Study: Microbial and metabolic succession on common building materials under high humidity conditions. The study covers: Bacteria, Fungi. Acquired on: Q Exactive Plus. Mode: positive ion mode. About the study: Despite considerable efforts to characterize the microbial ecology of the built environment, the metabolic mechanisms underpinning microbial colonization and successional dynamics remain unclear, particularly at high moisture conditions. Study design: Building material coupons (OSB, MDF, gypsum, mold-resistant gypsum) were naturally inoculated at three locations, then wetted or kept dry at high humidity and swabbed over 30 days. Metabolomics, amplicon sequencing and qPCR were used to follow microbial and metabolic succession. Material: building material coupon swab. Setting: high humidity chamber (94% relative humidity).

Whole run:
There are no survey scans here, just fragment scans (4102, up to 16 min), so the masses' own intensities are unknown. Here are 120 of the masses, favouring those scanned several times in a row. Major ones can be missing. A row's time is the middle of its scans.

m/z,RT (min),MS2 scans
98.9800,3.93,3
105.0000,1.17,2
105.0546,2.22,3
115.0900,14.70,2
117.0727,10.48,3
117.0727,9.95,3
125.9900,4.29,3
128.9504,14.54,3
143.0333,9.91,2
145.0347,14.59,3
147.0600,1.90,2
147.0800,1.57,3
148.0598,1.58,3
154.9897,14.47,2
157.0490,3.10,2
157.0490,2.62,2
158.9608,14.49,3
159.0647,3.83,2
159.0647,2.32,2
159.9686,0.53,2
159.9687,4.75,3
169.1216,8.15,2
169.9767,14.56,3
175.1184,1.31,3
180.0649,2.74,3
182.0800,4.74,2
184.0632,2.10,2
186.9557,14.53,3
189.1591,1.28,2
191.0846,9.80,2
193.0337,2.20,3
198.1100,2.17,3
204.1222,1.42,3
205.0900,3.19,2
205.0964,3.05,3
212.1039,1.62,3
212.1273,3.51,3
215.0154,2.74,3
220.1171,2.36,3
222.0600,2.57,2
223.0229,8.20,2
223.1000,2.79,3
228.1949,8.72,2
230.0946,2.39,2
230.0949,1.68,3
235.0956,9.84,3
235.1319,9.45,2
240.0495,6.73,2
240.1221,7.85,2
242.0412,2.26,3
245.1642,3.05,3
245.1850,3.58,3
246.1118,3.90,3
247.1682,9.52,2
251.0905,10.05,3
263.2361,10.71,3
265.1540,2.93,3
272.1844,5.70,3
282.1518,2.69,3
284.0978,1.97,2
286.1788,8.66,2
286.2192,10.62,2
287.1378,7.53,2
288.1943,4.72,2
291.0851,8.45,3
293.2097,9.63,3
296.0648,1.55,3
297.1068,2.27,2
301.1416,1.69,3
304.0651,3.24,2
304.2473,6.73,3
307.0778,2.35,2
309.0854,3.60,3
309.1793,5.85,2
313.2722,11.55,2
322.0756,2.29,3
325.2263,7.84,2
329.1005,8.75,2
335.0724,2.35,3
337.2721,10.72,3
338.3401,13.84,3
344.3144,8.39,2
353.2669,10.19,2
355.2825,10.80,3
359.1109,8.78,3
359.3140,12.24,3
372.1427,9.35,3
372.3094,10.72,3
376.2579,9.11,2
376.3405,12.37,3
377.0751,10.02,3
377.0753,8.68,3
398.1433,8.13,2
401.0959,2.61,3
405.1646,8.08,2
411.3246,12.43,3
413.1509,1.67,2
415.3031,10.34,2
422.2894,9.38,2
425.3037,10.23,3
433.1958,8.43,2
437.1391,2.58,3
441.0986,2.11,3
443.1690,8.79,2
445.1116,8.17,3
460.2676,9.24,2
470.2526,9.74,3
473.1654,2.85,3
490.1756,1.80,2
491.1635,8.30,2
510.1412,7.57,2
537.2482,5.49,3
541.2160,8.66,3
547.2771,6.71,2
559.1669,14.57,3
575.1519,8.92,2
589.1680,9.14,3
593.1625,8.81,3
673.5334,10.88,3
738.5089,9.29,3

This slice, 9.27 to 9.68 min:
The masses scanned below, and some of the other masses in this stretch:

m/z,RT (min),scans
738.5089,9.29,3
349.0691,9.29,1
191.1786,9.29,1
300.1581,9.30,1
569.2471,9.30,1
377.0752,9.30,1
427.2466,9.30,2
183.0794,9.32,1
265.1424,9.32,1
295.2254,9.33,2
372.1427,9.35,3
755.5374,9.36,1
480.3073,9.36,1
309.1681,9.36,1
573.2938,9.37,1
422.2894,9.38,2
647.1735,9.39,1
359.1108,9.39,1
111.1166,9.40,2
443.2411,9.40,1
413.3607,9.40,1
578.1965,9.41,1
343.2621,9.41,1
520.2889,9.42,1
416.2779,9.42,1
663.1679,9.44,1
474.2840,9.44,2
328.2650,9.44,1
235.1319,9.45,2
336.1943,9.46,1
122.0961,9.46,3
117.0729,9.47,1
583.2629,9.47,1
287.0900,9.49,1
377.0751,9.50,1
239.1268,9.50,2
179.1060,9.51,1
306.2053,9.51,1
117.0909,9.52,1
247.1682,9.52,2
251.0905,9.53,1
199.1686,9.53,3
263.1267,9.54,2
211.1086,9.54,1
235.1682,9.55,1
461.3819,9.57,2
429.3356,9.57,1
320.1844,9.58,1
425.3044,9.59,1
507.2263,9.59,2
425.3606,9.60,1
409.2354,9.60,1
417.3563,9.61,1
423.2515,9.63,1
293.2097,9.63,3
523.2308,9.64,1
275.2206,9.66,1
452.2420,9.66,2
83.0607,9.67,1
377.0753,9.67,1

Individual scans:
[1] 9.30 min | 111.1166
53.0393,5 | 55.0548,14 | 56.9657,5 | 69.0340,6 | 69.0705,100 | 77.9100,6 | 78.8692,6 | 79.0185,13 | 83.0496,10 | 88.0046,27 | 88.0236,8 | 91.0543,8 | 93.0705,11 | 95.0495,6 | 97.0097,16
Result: The ion is C8H15+. May be an in-source fragment. Confidence 1.00.
Peak formulas, by exact mass: 53.0393 C4H5+ (C4H10 lost); 55.0548 C4H7+ (C4H8 lost); 69.0705 C5H9+ (C3H6 lost)

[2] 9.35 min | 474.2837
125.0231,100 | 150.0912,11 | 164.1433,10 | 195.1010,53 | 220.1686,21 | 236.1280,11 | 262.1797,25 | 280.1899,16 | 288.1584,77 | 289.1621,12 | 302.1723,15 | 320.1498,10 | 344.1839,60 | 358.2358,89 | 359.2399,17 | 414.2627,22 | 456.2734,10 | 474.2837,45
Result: The ion is best explained as C27H40NO6+.
Peak formulas, by exact mass: 125.0231 C6H5O3+; 150.0912 C9H12NO+; 164.1433 C11H18N+; 195.1010 C11H15O3+; 220.1686 C14H22NO+; 236.1280 C13H18NO3+; 262.1797 C16H24NO2+; 280.1899 C16H26NO3+; 288.1584 C17H22NO3+; 320.1498 C17H22NO5+; 344.1839 C20H26NO4+; 358.2358 C22H32NO3+; 414.2627 C25H36NO4+ (C2H4O2 lost); 456.2734 C27H38NO5+ (H2O lost); 474.2837 C27H40NO6+ (precursor)

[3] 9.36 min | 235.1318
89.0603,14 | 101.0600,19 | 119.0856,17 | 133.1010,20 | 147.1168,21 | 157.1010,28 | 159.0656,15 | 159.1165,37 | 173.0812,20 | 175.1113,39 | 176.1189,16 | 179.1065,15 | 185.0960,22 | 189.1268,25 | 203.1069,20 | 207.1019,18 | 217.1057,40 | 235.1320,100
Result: The ion is C14H19O3+. Confidence 0.99.
Peak formulas, by exact mass: 101.0600 C5H9O2+; 119.0856 C9H11+; 133.1010 C10H13+; 147.1168 C11H15+ (C3H4O3 lost); 157.1010 C12H13+ (C2H6O3 lost); 159.1165 C12H15+ (C2H4O3 lost); 175.1113 C12H15O+ (C2H4O2 lost); 176.1189 C12H16O+•; 179.1065 C11H15O2+ (C3H4O lost); 185.0960 C13H13O+; 189.1268 C13H17O+ (CH2O2 lost); 203.1069 C13H15O2+ (CH4O lost); 207.1019 C12H15O3+ (C2H4 lost); 235.1320 C14H19O3+ (precursor)

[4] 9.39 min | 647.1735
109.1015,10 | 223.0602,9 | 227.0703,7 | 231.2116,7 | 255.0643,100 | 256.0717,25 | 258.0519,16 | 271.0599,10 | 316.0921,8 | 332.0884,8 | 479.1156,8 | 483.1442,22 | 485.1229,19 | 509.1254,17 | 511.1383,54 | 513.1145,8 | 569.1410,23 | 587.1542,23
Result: Best ion formula, uncertain: C34H31O13+. Confidence 0.51.
Peak formulas, by exact mass: 109.1015 C8H13+; 223.0602 C11H11O5+; 227.0703 C14H11O3+; 255.0643 C15H11O4+; 256.0717 C15H12O4+•; 258.0519 C14H10O5+•; 271.0599 C15H11O5+; 479.1156 C22H23O12+; 483.1442 C29H23O7+; 485.1229 C28H21O8+; 511.1383 C30H23O8+; 569.1410 C32H25O10+ (C2H6O3 lost); 587.1542 C32H27O11+ (C2H4O2 lost)

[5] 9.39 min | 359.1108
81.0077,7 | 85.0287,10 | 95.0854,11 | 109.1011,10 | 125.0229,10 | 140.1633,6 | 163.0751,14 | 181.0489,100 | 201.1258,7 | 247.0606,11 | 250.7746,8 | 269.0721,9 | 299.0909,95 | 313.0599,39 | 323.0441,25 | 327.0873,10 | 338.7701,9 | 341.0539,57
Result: Best ion formula, uncertain: C19H19O7+. Confidence 0.83.
Peak formulas, by exact mass: 85.0287 C4H5O2+; 95.0854 C7H11+; 109.1011 C8H13+; 125.0229 C6H5O3+; 163.0751 C10H11O2+; 181.0489 C9H9O4+; 247.0606 C13H11O5+; 299.0909 C17H15O5+ (C2H4O2 lost); 327.0873 C18H15O6+ (CH4O lost)

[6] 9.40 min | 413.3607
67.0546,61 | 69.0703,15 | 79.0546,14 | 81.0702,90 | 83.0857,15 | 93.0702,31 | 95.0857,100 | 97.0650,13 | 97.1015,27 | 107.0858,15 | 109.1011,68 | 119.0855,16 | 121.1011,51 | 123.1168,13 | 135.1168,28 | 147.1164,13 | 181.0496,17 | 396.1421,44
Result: Level 3: related to the [M+H]+ ion of 1,2-dihydroxyheptadec-16-en-4-yl acetate, C=CCCCCCCCCCCCC(CC(O)CO)OC(C)=O, with +C6H12 (+84.0939 Da). Formula C25H48O4, [M+H]+. Treat the relationship as a lead only.
Peak formulas, by exact mass: 67.0546 C5H7+; 69.0703 C5H9+; 79.0546 C6H7+; 81.0702 C6H9+; 83.0857 C6H11+; 93.0702 C7H9+; 95.0857 C7H11+; 97.0650 C6H9O+; 97.1015 C7H13+; 107.0858 C8H11+; 109.1011 C8H13+; 119.0855 C9H11+; 121.1011 C9H13+; 123.1168 C9H15+; 135.1168 C10H15+

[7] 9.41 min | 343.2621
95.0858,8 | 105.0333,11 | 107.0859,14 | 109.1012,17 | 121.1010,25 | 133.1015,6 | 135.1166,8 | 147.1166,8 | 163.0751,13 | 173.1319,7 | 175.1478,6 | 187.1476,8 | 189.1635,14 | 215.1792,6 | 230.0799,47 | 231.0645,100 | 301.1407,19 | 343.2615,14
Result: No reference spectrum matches. No confident formula. By mass alone: 173.1319 C13H17+, 147.1166 C11H15+, 135.1166 C10H15+, 133.1015 C10H13+, 121.1010 C9H13+, 109.1012 C8H13+, 107.0859 C8H11+, 95.0858 C7H11+.

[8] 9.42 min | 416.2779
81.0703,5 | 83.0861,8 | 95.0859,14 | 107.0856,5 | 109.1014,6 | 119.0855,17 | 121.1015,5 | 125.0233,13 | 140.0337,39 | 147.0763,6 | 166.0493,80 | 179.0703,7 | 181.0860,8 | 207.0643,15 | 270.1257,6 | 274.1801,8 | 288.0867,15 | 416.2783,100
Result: Best ion formula, uncertain: C25H38NO4+. Confidence 0.87.
Peak formulas, by exact mass: 81.0703 C6H9+; 83.0861 C6H11+; 95.0859 C7H11+; 107.0856 C8H11+; 109.1014 C8H13+; 119.0855 C9H11+; 121.1015 C9H13+; 125.0233 C6H5O3+; 140.0337 C6H6NO3+; 166.0493 C8H8NO3+; 179.0703 C10H11O3+; 181.0860 C10H13O3+; 207.0643 C11H11O4+; 274.1801 C17H24NO2+; 416.2783 C25H38NO4+ (precursor)

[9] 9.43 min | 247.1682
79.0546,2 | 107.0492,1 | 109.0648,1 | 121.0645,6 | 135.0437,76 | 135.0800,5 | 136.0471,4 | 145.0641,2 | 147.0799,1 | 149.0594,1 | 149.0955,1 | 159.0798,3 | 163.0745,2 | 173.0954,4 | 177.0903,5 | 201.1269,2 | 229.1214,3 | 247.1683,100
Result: The ion is C16H23O2+. Confidence 0.99.
Peak formulas, by exact mass: 121.0645 C8H9O+; 135.0437 C8H7O2+; 135.0800 C9H11O+; 159.0798 C11H11O+ (C5H12O lost); 173.0954 C12H13O+ (C4H10O lost); 177.0903 C11H13O2+ (C5H10 lost); 247.1683 C16H23O2+ (precursor)
Chance of each structure for C16H22O2 [M+H]+: 2-hexyl-6-methyl-2,3-dihydrochromen-4-one, CCCCCCC1CC(=O)c2cc(C)ccc2O1 0.10; 1-(4-methoxyphenyl)non-2-en-1-one, CCCCCCC=CC(=O)c1ccc(OC)cc1 0.05; other 0.85

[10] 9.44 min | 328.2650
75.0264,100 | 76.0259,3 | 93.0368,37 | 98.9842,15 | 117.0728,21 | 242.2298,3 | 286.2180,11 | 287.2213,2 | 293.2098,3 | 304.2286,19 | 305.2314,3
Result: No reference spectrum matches. Tentative formulas, best first: C19H38NOS+ 0.09. Mass differences fit C3H6 to 286.2180.

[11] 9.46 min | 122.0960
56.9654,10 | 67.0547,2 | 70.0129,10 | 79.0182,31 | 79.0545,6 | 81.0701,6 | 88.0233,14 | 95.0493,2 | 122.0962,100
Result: The ion is C8H12N+. This scan alone may not settle the call.

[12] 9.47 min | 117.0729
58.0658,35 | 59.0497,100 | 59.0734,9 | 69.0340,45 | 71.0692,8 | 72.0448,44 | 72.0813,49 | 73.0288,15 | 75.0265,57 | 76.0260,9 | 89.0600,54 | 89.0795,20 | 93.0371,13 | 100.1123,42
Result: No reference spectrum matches. No confident formula. Mass differences fit CO to 89.0795, C3H6 to 75.0265.

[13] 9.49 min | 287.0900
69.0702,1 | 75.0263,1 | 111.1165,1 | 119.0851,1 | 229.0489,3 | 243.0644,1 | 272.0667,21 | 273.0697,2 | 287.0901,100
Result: Ion C16H15O5+, likely [M+H]+ of C16H14O5; structure open. Confidence 0.98.
Peak formulas, by exact mass: 229.0489 C13H9O4+ (C3H6O lost); 272.0667 C15H12O5+•; 287.0901 C16H15O5+ (precursor)

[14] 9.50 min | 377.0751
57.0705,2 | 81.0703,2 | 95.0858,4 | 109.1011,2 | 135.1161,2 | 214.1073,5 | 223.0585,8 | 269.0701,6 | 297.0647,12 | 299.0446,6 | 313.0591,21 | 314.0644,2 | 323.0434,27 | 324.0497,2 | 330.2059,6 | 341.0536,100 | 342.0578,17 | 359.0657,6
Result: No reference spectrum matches. Tentative formulas, best first: C12H17N4O8S+ 0.36. Mass differences fit 3 H2O to 323.0434, CH2O2 + H2O to 313.0591.

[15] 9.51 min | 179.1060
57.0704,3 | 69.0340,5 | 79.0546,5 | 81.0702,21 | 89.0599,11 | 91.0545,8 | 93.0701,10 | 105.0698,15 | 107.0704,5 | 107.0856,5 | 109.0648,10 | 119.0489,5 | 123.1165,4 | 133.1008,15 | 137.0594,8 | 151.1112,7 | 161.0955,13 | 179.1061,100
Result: Ion C11H15O2+, likely [M+H]+ of C11H14O2; structure open. Confidence 0.79.
Peak formulas, by exact mass: 57.0704 C4H9+; 69.0340 C4H5O+; 79.0546 C6H7+; 81.0702 C6H9+ (C5H6O2 lost); 91.0545 C7H7+ (C4H8O2 lost); 93.0701 C7H9+ (C4H6O2 lost); 105.0698 C8H9+ (C3H6O2 lost); 107.0856 C8H11+ (C3H4O2 lost); 109.0648 C7H9O+ (C4H6O lost); 119.0489 C8H7O+ (C3H8O lost); 123.1165 C9H15+ (C2O2 lost); 133.1008 C10H13+ (CH2O2 lost); 137.0594 C8H9O2+ (C3H6 lost); 151.1112 C10H15O+ (CO lost); 161.0955 C11H13O+ (H2O lost); 179.1061 C11H15O2+ (precursor)

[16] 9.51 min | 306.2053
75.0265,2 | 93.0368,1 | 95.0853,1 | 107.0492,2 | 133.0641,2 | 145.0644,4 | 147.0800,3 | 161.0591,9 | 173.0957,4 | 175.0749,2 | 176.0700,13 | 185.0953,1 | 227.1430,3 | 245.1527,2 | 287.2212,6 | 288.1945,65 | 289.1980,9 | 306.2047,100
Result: Ion C18H28NO3+, likely [M+H]+ of C18H27NO3; structure open. Confidence 0.85.
Peak formulas, by exact mass: 145.0644 C10H9O+; 147.0800 C10H11O+; 161.0591 C10H9O2+; 173.0957 C12H13O+; 176.0700 C10H10NO2+; 227.1430 C16H19O+; 288.1945 C18H26NO2+ (H2O lost); 306.2047 C18H28NO3+ (precursor)

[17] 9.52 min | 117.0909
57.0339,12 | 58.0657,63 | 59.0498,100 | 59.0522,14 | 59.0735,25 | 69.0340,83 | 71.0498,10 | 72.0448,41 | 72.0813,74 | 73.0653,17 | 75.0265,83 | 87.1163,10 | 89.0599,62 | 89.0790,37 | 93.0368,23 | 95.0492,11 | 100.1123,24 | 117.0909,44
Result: Best ion formula, uncertain: C6H13O2+. Much of the strong signal is not assigned to this ion.

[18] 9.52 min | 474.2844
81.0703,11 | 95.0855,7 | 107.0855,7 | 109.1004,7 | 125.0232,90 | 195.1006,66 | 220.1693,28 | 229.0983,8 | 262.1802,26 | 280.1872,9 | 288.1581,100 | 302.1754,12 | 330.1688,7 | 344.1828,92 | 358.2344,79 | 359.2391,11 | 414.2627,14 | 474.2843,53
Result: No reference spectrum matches. No confident formula. By mass alone: 125.0232 C6H5O3+, 109.1004 C8H13+, 107.0855 C8H11+, 95.0855 C7H11+, 81.0703 C6H9+.

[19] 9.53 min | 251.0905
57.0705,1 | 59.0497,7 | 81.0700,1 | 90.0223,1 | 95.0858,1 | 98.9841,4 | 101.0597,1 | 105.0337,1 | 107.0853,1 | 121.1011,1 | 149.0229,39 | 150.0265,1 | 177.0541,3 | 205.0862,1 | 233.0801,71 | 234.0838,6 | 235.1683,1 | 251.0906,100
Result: Ion C13H15O5+, likely [M+H]+ of C13H14O5; structure open. Confidence 0.95.
Peak formulas, by exact mass: 59.0497 C3H7O+; 149.0229 C8H5O3+; 177.0541 C10H9O3+ (C3H6O2 lost); 233.0801 C13H13O4+ (H2O lost); 251.0906 C13H15O5+ (precursor)
Chance of each structure for C13H14O5 [M+H]+: Citrinin, CC1=c2c(C)c(O)c(C(=O)O)c(O)c2=COC1C 0.29; 4-(1,3-benzodioxol-5-yl)-3,3-dimethyl-4-oxobutanoic acid, CC(C)(CC(=O)O)C(=O)c1ccc2c(c1)OCO2 0.05; 4-(1,3-benzodioxol-5-yl)-2,3-dimethyl-4-oxobutanoic acid, CC(C(=O)O)C(C)C(=O)c1ccc2c(c1)OCO2 0.05; 4-(1,3-benzodioxol-5-yl)-2,2-dimethyl-4-oxobutanoic acid, CC(C)(CC(=O)c1ccc2c(c1)OCO2)C(=O)O 0.05; other 0.56

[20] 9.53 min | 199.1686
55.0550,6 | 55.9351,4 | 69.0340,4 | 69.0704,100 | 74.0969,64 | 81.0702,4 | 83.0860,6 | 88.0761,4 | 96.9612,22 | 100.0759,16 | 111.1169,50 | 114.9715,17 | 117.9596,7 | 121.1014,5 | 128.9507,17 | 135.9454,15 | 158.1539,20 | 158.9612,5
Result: The ion is C12H23O2+. This scan alone may not settle the call. Much of the strong signal is not assigned to this ion.

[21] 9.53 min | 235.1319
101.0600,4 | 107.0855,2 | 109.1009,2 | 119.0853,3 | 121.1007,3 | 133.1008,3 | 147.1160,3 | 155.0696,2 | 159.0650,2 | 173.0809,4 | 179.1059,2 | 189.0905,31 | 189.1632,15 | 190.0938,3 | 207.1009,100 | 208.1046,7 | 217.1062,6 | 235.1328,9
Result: Ion C14H19O3+, likely [M+H]+ of C14H18O3; structure open. Confidence 0.74.
Peak formulas, by exact mass: 189.0905 C12H13O2+ (C2H6O lost); 207.1009 C12H15O3+ (C2H4 lost); 235.1328 C14H19O3+ (precursor)

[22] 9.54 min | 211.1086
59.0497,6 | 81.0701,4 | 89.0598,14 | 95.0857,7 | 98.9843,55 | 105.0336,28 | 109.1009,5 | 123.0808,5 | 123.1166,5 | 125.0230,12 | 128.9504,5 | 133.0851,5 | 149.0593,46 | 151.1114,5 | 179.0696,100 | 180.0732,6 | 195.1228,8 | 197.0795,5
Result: The ion is C8H20O4P+. This scan alone may not settle the call. Much of the strong signal is not assigned to this ion.

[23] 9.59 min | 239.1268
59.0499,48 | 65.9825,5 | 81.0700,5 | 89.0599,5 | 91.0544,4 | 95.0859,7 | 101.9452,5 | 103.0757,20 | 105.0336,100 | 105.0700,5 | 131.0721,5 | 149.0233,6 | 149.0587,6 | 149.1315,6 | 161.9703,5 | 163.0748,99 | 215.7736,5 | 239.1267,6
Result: Ion C13H19O4+, likely [M+H]+ of C13H18O4; structure open. Confidence 0.98.
Peak formulas, by exact mass: 59.0499 C3H7O+; 81.0700 C6H9+; 89.0599 C4H9O2+; 91.0544 C7H7+; 95.0859 C7H11+; 103.0757 C5H11O2+; 105.0336 C7H5O+; 105.0700 C8H9+; 149.0587 C9H9O2+ (C4H10O2 lost); 149.1315 C11H17+ (C2H2O4 lost); 163.0748 C10H11O2+ (C3H8O2 lost); 239.1267 C13H19O4+ (precursor)
Chance of each structure for C13H18O4 [M+H]+: 2-[2-(2-methoxyethoxy)ethoxy]-1-phenylethanone, COCCOCCOCC(=O)c1ccccc1 0.14; 1-(2-hydroxypropoxy)propan-2-yl benzoate, CC(O)COCC(C)OC(=O)c1ccccc1 0.09; other 0.77

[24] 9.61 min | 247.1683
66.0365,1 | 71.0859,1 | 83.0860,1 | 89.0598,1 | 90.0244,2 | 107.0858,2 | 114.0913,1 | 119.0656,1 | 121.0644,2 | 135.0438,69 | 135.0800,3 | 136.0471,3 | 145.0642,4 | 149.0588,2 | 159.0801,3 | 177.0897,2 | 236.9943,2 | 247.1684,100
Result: The ion is C16H23O2+. Confidence 0.99.
Peak formulas, by exact mass: 135.0438 C8H7O2+; 135.0800 C9H11O+; 145.0642 C10H9O+; 159.0801 C11H11O+ (C5H12O lost); 247.1684 C16H23O2+ (precursor)
Chance of each structure for C16H22O2 [M+H]+: 2-hexyl-6-methyl-2,3-dihydrochromen-4-one, CCCCCCC1CC(=O)c2cc(C)ccc2O1 0.10; 1-(4-methoxyphenyl)non-2-en-1-one, CCCCCCC=CC(=O)c1ccc(OC)cc1 0.05; other 0.85

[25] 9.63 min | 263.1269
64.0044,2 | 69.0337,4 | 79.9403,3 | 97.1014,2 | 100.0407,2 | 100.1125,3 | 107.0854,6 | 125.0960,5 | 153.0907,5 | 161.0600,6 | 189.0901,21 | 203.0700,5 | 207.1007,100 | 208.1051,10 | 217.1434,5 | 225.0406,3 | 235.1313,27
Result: The ion is C15H19O4+. Confidence 1.00.
Peak formulas, by exact mass: 107.0854 C8H11+; 125.0960 C8H13O+; 153.0907 C9H13O2+; 161.0600 C10H9O2+; 189.0901 C12H13O2+ (C3H6O2 lost); 203.0700 C12H11O3+ (C3H8O lost); 207.1007 C12H15O3+ (C3H4O lost)

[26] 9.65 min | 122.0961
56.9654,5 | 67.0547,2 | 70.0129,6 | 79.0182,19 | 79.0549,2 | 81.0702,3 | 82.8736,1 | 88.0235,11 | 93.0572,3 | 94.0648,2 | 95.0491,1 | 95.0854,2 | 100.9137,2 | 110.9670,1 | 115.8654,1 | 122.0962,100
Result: The ion is C8H12N+. This scan alone may not settle the call.

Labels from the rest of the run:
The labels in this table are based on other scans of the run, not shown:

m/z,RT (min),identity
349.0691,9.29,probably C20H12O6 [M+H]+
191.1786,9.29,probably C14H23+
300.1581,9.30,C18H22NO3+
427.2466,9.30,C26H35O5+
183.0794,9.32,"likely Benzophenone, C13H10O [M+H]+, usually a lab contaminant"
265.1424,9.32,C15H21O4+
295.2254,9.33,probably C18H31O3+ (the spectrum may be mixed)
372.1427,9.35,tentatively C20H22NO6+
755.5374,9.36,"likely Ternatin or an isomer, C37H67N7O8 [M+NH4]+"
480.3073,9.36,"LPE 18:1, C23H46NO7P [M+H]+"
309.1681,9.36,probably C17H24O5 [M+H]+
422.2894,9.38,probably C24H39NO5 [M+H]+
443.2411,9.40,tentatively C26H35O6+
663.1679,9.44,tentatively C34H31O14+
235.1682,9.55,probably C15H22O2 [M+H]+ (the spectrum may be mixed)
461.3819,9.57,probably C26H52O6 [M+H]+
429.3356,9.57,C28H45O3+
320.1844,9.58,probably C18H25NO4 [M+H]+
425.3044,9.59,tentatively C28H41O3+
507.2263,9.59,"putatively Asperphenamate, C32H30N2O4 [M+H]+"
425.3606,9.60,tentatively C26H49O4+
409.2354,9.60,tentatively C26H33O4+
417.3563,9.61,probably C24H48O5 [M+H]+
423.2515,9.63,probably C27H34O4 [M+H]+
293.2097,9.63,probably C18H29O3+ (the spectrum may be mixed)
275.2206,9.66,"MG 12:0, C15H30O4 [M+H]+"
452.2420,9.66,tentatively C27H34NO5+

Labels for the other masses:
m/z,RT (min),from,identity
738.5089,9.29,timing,probably [M+H]+ of the molecule that gives 755.5374 (likely Ternatin or an isomer)
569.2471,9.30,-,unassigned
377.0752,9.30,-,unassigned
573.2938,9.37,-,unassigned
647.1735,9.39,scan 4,tentatively C34H31O13+
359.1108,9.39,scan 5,tentatively C19H19O7+
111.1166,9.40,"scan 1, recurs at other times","C8H15+ (perhaps background, or a peak's tail)"
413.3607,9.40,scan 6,probably C25H48O4 [M+H]+
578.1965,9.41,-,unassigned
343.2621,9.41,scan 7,unassigned
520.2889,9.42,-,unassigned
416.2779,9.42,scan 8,tentatively C25H38NO4+
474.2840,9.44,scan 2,C27H40NO6+
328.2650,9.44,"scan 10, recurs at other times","unassigned (perhaps background, or a peak's tail)"
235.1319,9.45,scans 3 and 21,probably C14H18O3 [M+H]+
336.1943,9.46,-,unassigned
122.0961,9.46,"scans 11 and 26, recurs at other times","probably C8H12N+ (perhaps background, or a peak's tail)"
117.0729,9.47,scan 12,unassigned
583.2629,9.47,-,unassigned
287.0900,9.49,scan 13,probably C16H14O5 [M+H]+
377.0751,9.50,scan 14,unassigned
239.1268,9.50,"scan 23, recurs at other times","probably C13H18O4 [M+H]+ (perhaps background, or a peak's tail)"
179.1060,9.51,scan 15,probably C11H14O2 [M+H]+
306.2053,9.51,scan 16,probably C18H27NO3 [M+H]+
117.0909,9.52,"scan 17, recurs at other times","tentatively C6H13O2+ (the spectrum may be mixed) (perhaps background, or a peak's tail)"
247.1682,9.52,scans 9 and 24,C16H23O2+
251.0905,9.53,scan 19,probably C13H14O5 [M+H]+
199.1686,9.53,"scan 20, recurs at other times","probably C12H23O2+ (the spectrum may be mixed) (perhaps background, or a peak's tail)"
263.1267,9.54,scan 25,C15H19O4+
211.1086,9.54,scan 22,probably C8H20O4P+ (the spectrum may be mixed)
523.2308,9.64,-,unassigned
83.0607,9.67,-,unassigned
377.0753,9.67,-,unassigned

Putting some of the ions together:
- At 9.36 min, 2 masses probably come from one molecule, likely Ternatin or an isomer (C37H67N7O8): 755.5374 [M+NH4]+ and 738.5089 [M+H]+.